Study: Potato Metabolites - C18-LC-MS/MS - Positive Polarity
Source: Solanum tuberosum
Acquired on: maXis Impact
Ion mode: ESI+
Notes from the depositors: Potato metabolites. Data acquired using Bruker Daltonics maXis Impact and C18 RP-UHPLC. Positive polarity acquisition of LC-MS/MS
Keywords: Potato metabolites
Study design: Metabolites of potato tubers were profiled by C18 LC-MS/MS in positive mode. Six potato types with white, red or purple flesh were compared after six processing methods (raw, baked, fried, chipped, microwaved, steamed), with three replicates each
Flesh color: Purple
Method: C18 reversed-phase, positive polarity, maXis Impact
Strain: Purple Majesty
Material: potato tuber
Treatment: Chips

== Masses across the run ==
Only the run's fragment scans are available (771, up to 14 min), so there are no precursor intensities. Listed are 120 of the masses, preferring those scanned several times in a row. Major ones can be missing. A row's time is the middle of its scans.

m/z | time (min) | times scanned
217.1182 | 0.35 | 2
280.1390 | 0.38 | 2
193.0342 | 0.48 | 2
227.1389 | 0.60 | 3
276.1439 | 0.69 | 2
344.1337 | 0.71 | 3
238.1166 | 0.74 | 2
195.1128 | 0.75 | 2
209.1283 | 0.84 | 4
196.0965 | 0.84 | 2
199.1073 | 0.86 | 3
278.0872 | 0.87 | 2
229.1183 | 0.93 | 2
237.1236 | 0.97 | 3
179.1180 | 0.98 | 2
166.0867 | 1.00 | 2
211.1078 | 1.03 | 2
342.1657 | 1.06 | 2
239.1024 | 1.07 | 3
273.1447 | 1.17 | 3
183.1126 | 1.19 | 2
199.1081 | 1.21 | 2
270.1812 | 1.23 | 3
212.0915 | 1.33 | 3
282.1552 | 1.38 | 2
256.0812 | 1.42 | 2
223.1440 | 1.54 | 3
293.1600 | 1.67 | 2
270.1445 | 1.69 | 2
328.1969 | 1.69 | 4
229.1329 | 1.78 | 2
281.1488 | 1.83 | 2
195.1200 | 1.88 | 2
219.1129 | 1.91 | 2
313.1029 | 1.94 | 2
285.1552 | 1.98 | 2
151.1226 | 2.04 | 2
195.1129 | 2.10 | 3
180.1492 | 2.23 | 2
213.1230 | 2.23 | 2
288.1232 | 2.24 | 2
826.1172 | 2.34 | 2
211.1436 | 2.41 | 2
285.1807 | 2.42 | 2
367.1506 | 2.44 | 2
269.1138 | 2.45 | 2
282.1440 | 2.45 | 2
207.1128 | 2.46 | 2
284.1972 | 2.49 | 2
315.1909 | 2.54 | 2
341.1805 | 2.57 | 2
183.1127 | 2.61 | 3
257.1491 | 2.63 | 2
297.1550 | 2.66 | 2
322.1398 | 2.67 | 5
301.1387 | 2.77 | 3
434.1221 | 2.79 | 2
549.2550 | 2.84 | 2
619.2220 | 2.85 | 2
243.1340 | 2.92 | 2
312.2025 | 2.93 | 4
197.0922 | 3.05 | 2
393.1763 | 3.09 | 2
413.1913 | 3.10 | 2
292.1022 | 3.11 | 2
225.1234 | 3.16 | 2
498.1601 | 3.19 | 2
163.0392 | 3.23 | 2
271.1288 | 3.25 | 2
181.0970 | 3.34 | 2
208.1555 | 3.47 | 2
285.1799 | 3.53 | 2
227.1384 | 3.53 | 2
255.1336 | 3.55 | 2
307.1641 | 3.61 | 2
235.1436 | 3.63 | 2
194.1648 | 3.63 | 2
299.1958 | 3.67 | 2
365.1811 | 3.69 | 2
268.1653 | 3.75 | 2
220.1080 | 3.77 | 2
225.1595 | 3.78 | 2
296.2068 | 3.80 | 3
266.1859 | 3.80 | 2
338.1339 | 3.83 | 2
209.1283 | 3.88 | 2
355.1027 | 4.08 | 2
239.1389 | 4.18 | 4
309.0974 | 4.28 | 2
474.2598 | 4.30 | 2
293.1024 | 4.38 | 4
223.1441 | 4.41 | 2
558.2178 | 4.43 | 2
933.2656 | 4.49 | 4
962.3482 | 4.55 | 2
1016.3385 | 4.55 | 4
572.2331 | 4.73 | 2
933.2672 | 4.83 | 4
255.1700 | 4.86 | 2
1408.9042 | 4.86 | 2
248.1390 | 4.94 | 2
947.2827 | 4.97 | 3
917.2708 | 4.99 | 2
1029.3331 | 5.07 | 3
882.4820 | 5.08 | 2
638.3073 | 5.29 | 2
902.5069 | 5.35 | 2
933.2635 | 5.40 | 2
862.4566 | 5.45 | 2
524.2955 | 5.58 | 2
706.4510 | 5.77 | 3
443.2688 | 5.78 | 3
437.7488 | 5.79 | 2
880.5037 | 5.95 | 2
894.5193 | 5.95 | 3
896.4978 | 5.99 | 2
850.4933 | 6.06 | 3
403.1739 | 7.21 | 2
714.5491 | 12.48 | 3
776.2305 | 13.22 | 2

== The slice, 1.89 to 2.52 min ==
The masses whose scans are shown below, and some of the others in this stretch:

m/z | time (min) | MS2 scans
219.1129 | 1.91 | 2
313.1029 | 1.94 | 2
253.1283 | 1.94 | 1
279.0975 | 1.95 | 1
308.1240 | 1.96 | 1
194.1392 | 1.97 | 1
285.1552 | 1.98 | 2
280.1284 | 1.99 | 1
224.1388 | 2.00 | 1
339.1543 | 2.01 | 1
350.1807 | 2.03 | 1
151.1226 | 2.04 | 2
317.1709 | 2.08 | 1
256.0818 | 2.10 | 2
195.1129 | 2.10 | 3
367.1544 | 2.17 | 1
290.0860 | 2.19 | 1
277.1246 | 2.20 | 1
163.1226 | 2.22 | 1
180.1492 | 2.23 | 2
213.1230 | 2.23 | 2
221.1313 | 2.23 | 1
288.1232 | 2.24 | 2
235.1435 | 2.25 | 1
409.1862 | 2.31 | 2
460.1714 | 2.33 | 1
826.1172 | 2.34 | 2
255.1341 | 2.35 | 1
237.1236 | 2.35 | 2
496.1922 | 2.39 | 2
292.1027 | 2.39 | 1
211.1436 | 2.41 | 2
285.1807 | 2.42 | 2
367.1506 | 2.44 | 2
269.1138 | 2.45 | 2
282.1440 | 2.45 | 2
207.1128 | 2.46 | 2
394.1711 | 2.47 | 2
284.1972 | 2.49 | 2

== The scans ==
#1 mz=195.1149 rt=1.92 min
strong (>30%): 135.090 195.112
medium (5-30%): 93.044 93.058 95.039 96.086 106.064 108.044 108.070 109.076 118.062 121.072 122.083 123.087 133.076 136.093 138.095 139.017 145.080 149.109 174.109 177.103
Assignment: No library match. No confident formula. Neutral losses: CH2O2 to 149.109.

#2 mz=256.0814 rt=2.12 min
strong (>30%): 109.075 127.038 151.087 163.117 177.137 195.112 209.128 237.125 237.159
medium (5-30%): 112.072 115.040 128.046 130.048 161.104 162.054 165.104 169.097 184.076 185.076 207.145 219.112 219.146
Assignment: Ion formula probably C11H14NO6+. Some main peaks are unassigned, so the spectrum may be mixed.

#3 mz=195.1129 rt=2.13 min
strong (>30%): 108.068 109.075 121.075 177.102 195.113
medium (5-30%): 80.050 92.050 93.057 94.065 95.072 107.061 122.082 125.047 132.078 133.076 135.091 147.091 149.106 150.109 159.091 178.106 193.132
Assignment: The ion is C10H15N2O2+.
Peak assignments: 80.050 C5H6N+; 92.050 C6H6N+; 93.057 C6H7N+•; 94.065 C6H8N+; 107.061 C6H7N2+ loss of C4H8O2; 108.068 C6H8N2+•; 109.075 C6H9N2+ loss of C4H6O2; 121.075 C7H9N2+ loss of C3H6O2; 125.047 C6H7NO2+•; 133.076 C8H9N2+ loss of C2H6O2; 135.091 C8H11N2+ loss of C2H4O2; 147.091 C9H11N2+ loss of CH4O2; 149.106 C9H13N2+ loss of CH2O2; 159.091 C10H11N2+ loss of 2 H2O; 177.102 C10H13N2O+ loss of H2O; 195.113 C10H15N2O2+ (precursor)

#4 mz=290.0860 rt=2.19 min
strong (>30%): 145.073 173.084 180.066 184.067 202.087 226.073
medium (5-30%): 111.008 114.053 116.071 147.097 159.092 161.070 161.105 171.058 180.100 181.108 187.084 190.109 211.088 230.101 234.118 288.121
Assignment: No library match. No confident formula. Neutral losses: C6H8O6 to 114.053. Fragments with one fitting formula: 116.071 C5H10NO2+, 111.008 C5H3O3+.

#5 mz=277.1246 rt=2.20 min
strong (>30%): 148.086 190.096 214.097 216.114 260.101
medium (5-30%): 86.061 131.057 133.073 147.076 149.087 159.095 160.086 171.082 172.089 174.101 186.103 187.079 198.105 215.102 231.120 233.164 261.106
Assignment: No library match. No confident formula. Neutral losses: CH2O2 to 231.120. Fragments with one fitting formula: 86.061 C4H8NO+.

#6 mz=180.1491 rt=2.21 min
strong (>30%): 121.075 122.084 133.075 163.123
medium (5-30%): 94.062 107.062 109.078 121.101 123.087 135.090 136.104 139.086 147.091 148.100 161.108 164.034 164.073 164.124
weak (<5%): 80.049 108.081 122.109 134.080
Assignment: Likely formula C10H17N3 ([M+H]+, ion C10H18N3+).
Peak assignments: 80.049 C5H6N+; 108.081 C7H10N+ loss of C3H8N2; 121.075 C7H9N2+ loss of C3H9N; 121.101 C9H13+ loss of CH5N3; 122.084 C7H10N2+•; 148.100 C9H12N2+•; 163.123 C10H15N2+ loss of NH3

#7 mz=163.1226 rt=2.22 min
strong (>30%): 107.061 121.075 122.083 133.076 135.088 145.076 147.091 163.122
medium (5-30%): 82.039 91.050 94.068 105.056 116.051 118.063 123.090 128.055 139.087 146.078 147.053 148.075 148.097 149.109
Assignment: Appears at about the same time as scan 6, and together they fit one molecule, C10H17N3, as [M+H]+ there and [M+H-NH3]+ here. That would make the ion C10H15N2+.

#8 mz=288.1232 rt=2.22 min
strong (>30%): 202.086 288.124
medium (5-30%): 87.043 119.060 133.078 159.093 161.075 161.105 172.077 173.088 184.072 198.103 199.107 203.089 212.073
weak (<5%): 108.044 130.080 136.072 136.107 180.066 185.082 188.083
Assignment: Likely formula C16H17NO4 ([M+H]+, ion C16H18NO4+).
Ranked candidates for C16H17NO4 [M+H]+: C=COc1ccc2c(C)cc(=O)n(CC3OCCO3)c2c1 (14%); flexinine, OC1CC2N3CCC2(c2cc4c(cc2C3)OCO4)C2OC12 (7%); none of these (79%)
Peak assignments: 87.043 C4H7O2+; 108.044 C6H6NO+; 172.077 C11H10NO+; 180.066 C9H10NO3+; 185.082 C9H13O4+; 202.086 C12H12NO2+ loss of C4H6O2; 288.124 C16H18NO4+ (precursor)

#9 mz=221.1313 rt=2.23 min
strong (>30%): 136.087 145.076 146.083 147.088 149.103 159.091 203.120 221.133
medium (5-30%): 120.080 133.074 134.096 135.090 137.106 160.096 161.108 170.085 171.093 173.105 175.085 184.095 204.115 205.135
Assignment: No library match. No confident formula. Neutral losses: H2O to 203.120.

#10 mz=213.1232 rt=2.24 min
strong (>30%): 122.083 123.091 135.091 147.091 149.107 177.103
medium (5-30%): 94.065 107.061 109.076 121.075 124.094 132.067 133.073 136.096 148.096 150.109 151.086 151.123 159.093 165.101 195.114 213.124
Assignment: Likely formula C10H16N2O3 ([M+H]+, ion C10H17N2O3+).
Ranked candidates for C10H16N2O3 [M+H]+: 4-(5,6-dimethylpyrazin-2-yl)butane-1,2,3-triol, Cc1ncc(CC(O)C(O)CO)nc1C (13%); Cc1cnc(C)c(CC(O)C(O)CO)n1 (in silico) (6%); Cc1cnc(CC(O)C(O)CO)c(C)n1 (in silico) (3%); none of these (78%)
Peak assignments: 94.065 C6H8N+; 107.061 C6H7N2+; 109.076 C6H9N2+; 121.075 C7H9N2+ loss of C3H8O3; 122.083 C7H10N2+•; 123.091 C7H11N2+ loss of C3H6O3; 132.067 C5H10NO3+ loss of C5H7N; 135.091 C8H11N2+ loss of C2H6O3; 147.091 C9H11N2+; 149.107 C9H13N2+ loss of CH2O2 + H2O; 151.086 C8H11N2O+ loss of C2H6O2; 151.123 C9H15N2+ loss of CH2O3; 159.093 C10H11N2+ loss of 3 H2O; 165.101 C9H13N2O+ loss of CH4O2; 177.103 C10H13N2O+ loss of 2 H2O; 195.114 C10H15N2O2+ loss of H2O; 213.124 C10H17N2O3+ (precursor)

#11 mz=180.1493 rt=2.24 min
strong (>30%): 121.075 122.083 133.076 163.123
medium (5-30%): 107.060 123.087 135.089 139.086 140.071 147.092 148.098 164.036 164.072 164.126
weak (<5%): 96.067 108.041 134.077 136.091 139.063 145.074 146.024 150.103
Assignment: Likely formula C10H17N3 ([M+H]+, ion C10H18N3+).
Peak assignments: 107.060 C6H7N2+ loss of C4H11N; 121.075 C7H9N2+ loss of C3H9N; 122.083 C7H10N2+•; 150.103 C8H12N3+ loss of C2H6; 163.123 C10H15N2+ loss of NH3

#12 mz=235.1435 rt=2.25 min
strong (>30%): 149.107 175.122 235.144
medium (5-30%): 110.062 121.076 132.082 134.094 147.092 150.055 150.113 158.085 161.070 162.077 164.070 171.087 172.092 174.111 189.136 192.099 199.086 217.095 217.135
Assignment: Likely formula C13H18N2O2 ([M+H]+, ion C13H19N2O2+).

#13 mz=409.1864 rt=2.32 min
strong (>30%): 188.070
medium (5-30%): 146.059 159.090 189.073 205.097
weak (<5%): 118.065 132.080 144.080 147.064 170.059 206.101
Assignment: The ion is C22H25N4O4+. Likely class: Indoles and derivatives.
Peak assignments: 132.080 C9H10N+; 144.080 C10H10N+; 146.059 C9H8NO+; 188.070 C11H10NO2+; 205.097 C11H13N2O2+

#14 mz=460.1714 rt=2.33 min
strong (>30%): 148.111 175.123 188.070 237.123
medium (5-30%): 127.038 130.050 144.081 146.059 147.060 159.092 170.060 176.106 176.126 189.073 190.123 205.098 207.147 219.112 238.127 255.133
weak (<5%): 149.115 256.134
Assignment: Ion formula probably C22H26N3O8+.
Peak assignments: 127.038 C4H5N3O2+•; 130.050 C5H8NO3+; 144.081 C10H10N+; 146.059 C9H8NO+; 148.111 C10H14N+; 159.092 C10H11N2+; 170.060 C11H8NO+; 175.123 C11H15N2+; 176.106 C11H14NO+; 188.070 C11H10NO2+; 190.123 C12H16NO+; 205.098 C11H13N2O2+; 207.147 C12H19N2O+; 219.112 C12H15N2O2+; 237.123 C12H17N2O3+; 255.133 C12H19N2O4+

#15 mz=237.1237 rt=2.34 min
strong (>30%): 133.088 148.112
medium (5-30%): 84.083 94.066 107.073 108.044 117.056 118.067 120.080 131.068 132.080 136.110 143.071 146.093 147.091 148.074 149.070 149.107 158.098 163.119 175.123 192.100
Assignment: Ion formula probably C12H17N2O3+.
Peak assignments: 94.066 C6H8N+; 107.073 C7H9N+•; 108.044 C6H6NO+; 117.056 C5H9O3+; 120.080 C8H10N+; 132.080 C9H10N+; 143.071 C7H11O3+ loss of C5H6N2; 147.091 C9H11N2+ loss of C3H6O3; 148.112 C10H14N+ loss of C2H3NO3; 149.070 C8H9N2O+ loss of C4H8O2; 149.107 C9H13N2+ loss of C3H4O3; 175.123 C11H15N2+ loss of CH2O3; 192.100 C11H14NO2+ loss of CH3NO

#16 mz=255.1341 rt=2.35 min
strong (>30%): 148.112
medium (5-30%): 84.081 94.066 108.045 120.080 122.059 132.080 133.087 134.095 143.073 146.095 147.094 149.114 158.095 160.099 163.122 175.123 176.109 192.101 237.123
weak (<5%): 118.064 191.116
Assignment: Likely formula C12H18N2O4 ([M+H]+, ion C12H19N2O4+).
Peak assignments: 84.081 C5H10N+; 94.066 C6H8N+; 108.045 C6H6NO+; 118.064 C8H8N+; 120.080 C8H10N+; 122.059 C7H8NO+; 132.080 C9H10N+; 133.087 C6H13O3+; 148.112 C10H14N+; 158.095 C11H12N+; 163.122 C10H15N2+ loss of C2H4O4; 175.123 C11H15N2+ loss of CH4O4; 192.101 C11H14NO2+ loss of CH5NO2; 237.123 C12H17N2O3+ loss of H2O

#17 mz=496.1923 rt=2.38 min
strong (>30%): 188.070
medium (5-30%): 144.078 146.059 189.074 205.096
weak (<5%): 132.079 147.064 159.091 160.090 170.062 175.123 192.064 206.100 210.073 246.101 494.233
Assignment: The ion is C22H30N3O10+.
Peak assignments: 146.059 C9H8NO+; 159.091 C10H11N2+; 175.123 C11H15N2+; 188.070 C11H10NO2+; 205.096 C11H13N2O2+

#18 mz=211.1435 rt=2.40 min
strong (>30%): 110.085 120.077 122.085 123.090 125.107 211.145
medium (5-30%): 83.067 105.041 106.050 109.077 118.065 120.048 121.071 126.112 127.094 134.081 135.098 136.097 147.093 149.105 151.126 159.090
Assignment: Likely formula C11H18N2O2 ([M+H]+, ion C11H19N2O2+). Some main peaks are unassigned, so the spectrum may be mixed.

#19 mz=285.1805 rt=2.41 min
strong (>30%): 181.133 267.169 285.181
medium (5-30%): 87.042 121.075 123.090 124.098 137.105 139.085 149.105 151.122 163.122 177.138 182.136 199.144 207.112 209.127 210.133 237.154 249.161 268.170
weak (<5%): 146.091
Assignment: The ion is C14H25N2O4+.
Peak assignments: 121.075 C7H9N2+; 139.085 C7H11N2O+; 151.122 C9H15N2+; 163.122 C10H15N2+; 177.138 C11H17N2+; 181.133 C10H17N2O+; 199.144 C10H19N2O2+ loss of C4H6O2; 207.112 C11H15N2O2+; 209.127 C11H17N2O2+ loss of C3H8O2; 249.161 C14H21N2O2+ loss of 2 H2O; 267.169 C14H23N2O3+ loss of H2O; 285.181 C14H25N2O4+ (precursor)

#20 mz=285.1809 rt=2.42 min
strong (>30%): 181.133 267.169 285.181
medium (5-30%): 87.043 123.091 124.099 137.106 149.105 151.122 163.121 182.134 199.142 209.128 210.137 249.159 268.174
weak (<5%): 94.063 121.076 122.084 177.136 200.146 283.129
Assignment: The ion is C14H25N2O4+.
Peak assignments: 87.043 C4H7O2+; 121.076 C7H9N2+; 123.091 C7H11N2+; 137.106 C8H13N2+; 181.133 C10H17N2O+; 209.128 C11H17N2O2+ loss of C3H8O2; 210.137 C11H18N2O2+•; 249.159 C14H21N2O2+ loss of 2 H2O; 267.169 C14H23N2O3+ loss of H2O; 285.181 C14H25N2O4+ (precursor)

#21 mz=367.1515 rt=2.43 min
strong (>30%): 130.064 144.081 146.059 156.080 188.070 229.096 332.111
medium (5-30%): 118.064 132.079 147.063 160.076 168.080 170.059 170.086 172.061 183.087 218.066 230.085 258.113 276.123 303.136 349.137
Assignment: Level 3: C17H22N2O7 | [M+H]+ | 1-beta-D-Glucopyranosyl-L-tryptophan or isomer | NC(Cc1cn(C2OC(CO)C(O)C(O)C2O)c2ccccc12)C(=O)O.
Peak assignments: 118.064 C8H8N+; 132.079 C9H10N+; 144.081 C10H10N+; 146.059 C9H8NO+; 156.080 C11H10N+; 160.076 C10H10NO+; 168.080 C12H10N+; 170.059 C11H8NO+; 172.061 C7H10NO4+; 183.087 C6H15O6+; 188.070 C11H10NO2+; 218.066 C8H12NO6+; 229.096 C13H13N2O2+; 230.085 C16H10N2+•; 258.113 C15H16NO3+; 276.123 C15H18NO4+ loss of C2H5NO3; 303.136 C16H19N2O4+ loss of CH2O2 + H2O; 332.111 C17H18NO6+ loss of H2O + NH3

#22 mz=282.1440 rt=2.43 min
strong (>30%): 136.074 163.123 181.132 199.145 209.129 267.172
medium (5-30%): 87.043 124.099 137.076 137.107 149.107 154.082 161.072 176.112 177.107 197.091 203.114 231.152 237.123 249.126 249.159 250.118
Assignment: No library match. No confident formula. Neutral losses: CH4O to 250.118, CH3NO to 237.123. Fragments with one fitting formula: 87.043 C4H7O2+.

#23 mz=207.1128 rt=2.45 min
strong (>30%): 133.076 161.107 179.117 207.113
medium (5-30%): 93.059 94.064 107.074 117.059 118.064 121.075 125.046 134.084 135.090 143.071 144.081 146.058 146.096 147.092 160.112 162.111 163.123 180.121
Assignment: Likely formula C11H14N2O2 ([M+H]+, ion C11H15N2O2+).
Peak assignments: 94.064 C6H8N+; 107.074 C7H9N+•; 121.075 C7H9N2+ loss of C4H6O2; 125.046 C6H7NO2+•; 133.076 C8H9N2+ loss of C3H6O2; 134.084 C8H10N2+•; 135.090 C8H11N2+ loss of C3H4O2; 144.081 C10H10N+ loss of CH5NO2; 146.096 C10H12N+ loss of CH3NO2; 147.092 C9H11N2+ loss of C2H4O2; 161.107 C10H13N2+ loss of CH2O2; 163.123 C10H15N2+ loss of CO2; 179.117 C10H15N2O+ loss of CO; 207.113 C11H15N2O2+ (precursor)

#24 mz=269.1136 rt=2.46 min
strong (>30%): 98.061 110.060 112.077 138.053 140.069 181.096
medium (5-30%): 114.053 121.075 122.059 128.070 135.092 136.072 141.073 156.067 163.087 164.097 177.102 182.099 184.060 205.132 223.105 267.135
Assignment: Likely formula C12H16N2O5 ([M+H]+, ion C12H17N2O5+).
Peak assignments: 98.061 C5H8NO+; 110.060 C6H8NO+; 112.077 C6H10NO+; 121.075 C7H9N2+; 122.059 C7H8NO+; 128.070 C6H10NO2+; 135.092 C8H11N2+; 163.087 C9H11N2O+; 177.102 C10H13N2O+ loss of C2H4O4; 181.096 C9H13N2O2+ loss of C3H4O3; 184.060 C8H10NO4+ loss of C4H7NO

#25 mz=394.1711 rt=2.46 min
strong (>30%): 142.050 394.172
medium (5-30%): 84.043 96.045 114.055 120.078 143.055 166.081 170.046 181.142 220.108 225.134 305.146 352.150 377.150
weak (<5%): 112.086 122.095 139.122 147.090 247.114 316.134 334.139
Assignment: Likely formula C17H23N5O6 ([M+H]+, ion C17H24N5O6+).
Peak assignments: 84.043 C4H6NO+; 96.045 C5H6NO+; 112.086 C5H10N3+; 114.055 C5H8NO2+; 139.122 C8H15N2+; 142.050 C6H8NO3+; 166.081 C4H12N3O4+; 220.108 C11H14N3O2+; 305.146 C11H21N4O6+ loss of C6H3N; 334.139 C16H20N3O5+ loss of CH4N2O; 352.150 C16H22N3O6+ loss of CH2N2; 394.172 C17H24N5O6+ (precursor)

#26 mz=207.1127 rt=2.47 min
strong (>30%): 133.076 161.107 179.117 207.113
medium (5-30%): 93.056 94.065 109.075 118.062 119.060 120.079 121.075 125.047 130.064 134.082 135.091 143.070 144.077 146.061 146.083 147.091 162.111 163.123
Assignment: The ion is C11H15N2O2+.
Peak assignments: 93.056 C6H7N+•; 94.065 C6H8N+; 109.075 C6H9N2+ loss of C5H6O2; 119.060 C7H7N2+ loss of C4H8O2; 121.075 C7H9N2+ loss of C4H6O2; 125.047 C6H7NO2+•; 130.064 C9H8N+ loss of C2H7NO2; 133.076 C8H9N2+ loss of C3H6O2; 135.091 C8H11N2+ loss of C3H4O2; 146.061 C9H8NO+ loss of C2H7NO; 146.083 C9H10N2+•; 147.091 C9H11N2+ loss of C2H4O2; 161.107 C10H13N2+ loss of CH2O2; 163.123 C10H15N2+ loss of CO2; 179.117 C10H15N2O+ loss of CO; 207.113 C11H15N2O2+ (precursor)

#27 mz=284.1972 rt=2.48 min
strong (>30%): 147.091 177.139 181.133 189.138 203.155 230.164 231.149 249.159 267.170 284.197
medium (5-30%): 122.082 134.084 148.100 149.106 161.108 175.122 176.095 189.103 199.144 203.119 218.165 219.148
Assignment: Likely formula C14H25N3O3 ([M+H]+, ion C14H26N3O3+).
Peak assignments: 134.084 C8H10N2+•; 147.091 C9H11N2+; 148.100 C9H12N2+•; 175.122 C11H15N2+; 177.139 C11H17N2+; 181.133 C10H17N2O+; 189.103 C11H13N2O+; 189.138 C12H17N2+; 199.144 C10H19N2O2+ loss of C4H7NO; 203.119 C12H15N2O+; 203.155 C13H19N2+; 218.165 C13H20N3+; 219.148 C13H19N2O+; 230.164 C14H20N3+ loss of 3 H2O; 231.149 C14H19N2O+ loss of 2 H2O + NH3; 249.159 C14H21N2O2+ loss of H2O + NH3; 267.170 C14H23N2O3+ loss of NH3; 284.197 C14H26N3O3+ (precursor)

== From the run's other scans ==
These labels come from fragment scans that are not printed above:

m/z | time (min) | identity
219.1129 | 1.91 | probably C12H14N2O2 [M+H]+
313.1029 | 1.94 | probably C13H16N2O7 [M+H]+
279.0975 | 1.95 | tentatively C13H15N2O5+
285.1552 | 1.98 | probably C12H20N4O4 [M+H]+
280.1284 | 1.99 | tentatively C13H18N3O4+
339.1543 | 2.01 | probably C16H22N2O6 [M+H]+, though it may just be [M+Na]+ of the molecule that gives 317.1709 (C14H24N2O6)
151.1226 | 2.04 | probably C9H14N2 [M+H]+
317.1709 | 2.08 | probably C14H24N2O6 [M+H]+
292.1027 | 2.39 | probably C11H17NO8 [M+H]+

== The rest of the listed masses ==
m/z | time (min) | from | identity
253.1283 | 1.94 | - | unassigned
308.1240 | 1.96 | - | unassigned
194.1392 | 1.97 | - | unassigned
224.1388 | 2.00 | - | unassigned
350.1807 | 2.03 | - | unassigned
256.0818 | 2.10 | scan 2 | tentatively C11H14NO6+ (the spectrum may be mixed)
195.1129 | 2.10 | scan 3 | C10H15N2O2+
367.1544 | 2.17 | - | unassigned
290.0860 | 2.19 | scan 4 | unassigned
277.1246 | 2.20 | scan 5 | unassigned
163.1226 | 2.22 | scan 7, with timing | probably [M+H-NH3]+ of the molecule that gives 180.1492 (C10H17N3)
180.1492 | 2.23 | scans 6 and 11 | probably C10H17N3 [M+H]+
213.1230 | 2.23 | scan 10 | probably C10H16N2O3 [M+H]+
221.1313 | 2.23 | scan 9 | unassigned
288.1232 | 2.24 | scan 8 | probably C16H17NO4 [M+H]+
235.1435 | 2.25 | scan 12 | probably C13H18N2O2 [M+H]+
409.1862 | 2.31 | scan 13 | C22H25N4O4+
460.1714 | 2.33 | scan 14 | tentatively C22H26N3O8+
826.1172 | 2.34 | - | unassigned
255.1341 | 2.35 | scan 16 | probably C12H18N2O4 [M+H]+
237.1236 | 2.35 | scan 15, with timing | probably [M+H-H2O]+ of the molecule that gives 255.1341 (C12H18N2O4)
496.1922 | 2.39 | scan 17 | C22H30N3O10+
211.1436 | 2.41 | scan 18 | probably C11H18N2O2 [M+H]+ (the spectrum may be mixed)
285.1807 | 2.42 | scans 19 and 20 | C14H25N2O4+
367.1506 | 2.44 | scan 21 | tentatively 1-beta-D-Glucopyranosyl-L-tryptophan or an isomer, C17H22N2O7 [M+H]+
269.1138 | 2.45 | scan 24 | probably C12H16N2O5 [M+H]+
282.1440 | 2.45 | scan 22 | unassigned
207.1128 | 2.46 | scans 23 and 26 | probably C11H14N2O2 [M+H]+
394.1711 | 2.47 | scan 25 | probably C17H23N5O6 [M+H]+
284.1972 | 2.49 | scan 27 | probably C14H25N3O3 [M+H]+

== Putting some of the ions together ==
- At 2.23 min, 2 masses probably come from one molecule, C10H17N3: 180.1492 [M+H]+ and 163.1226 [M+H-NH3]+.
- At 2.35 min, 2 masses probably come from one molecule, C12H18N2O4: 255.1341 [M+H]+ and 237.1236 [M+H-H2O]+.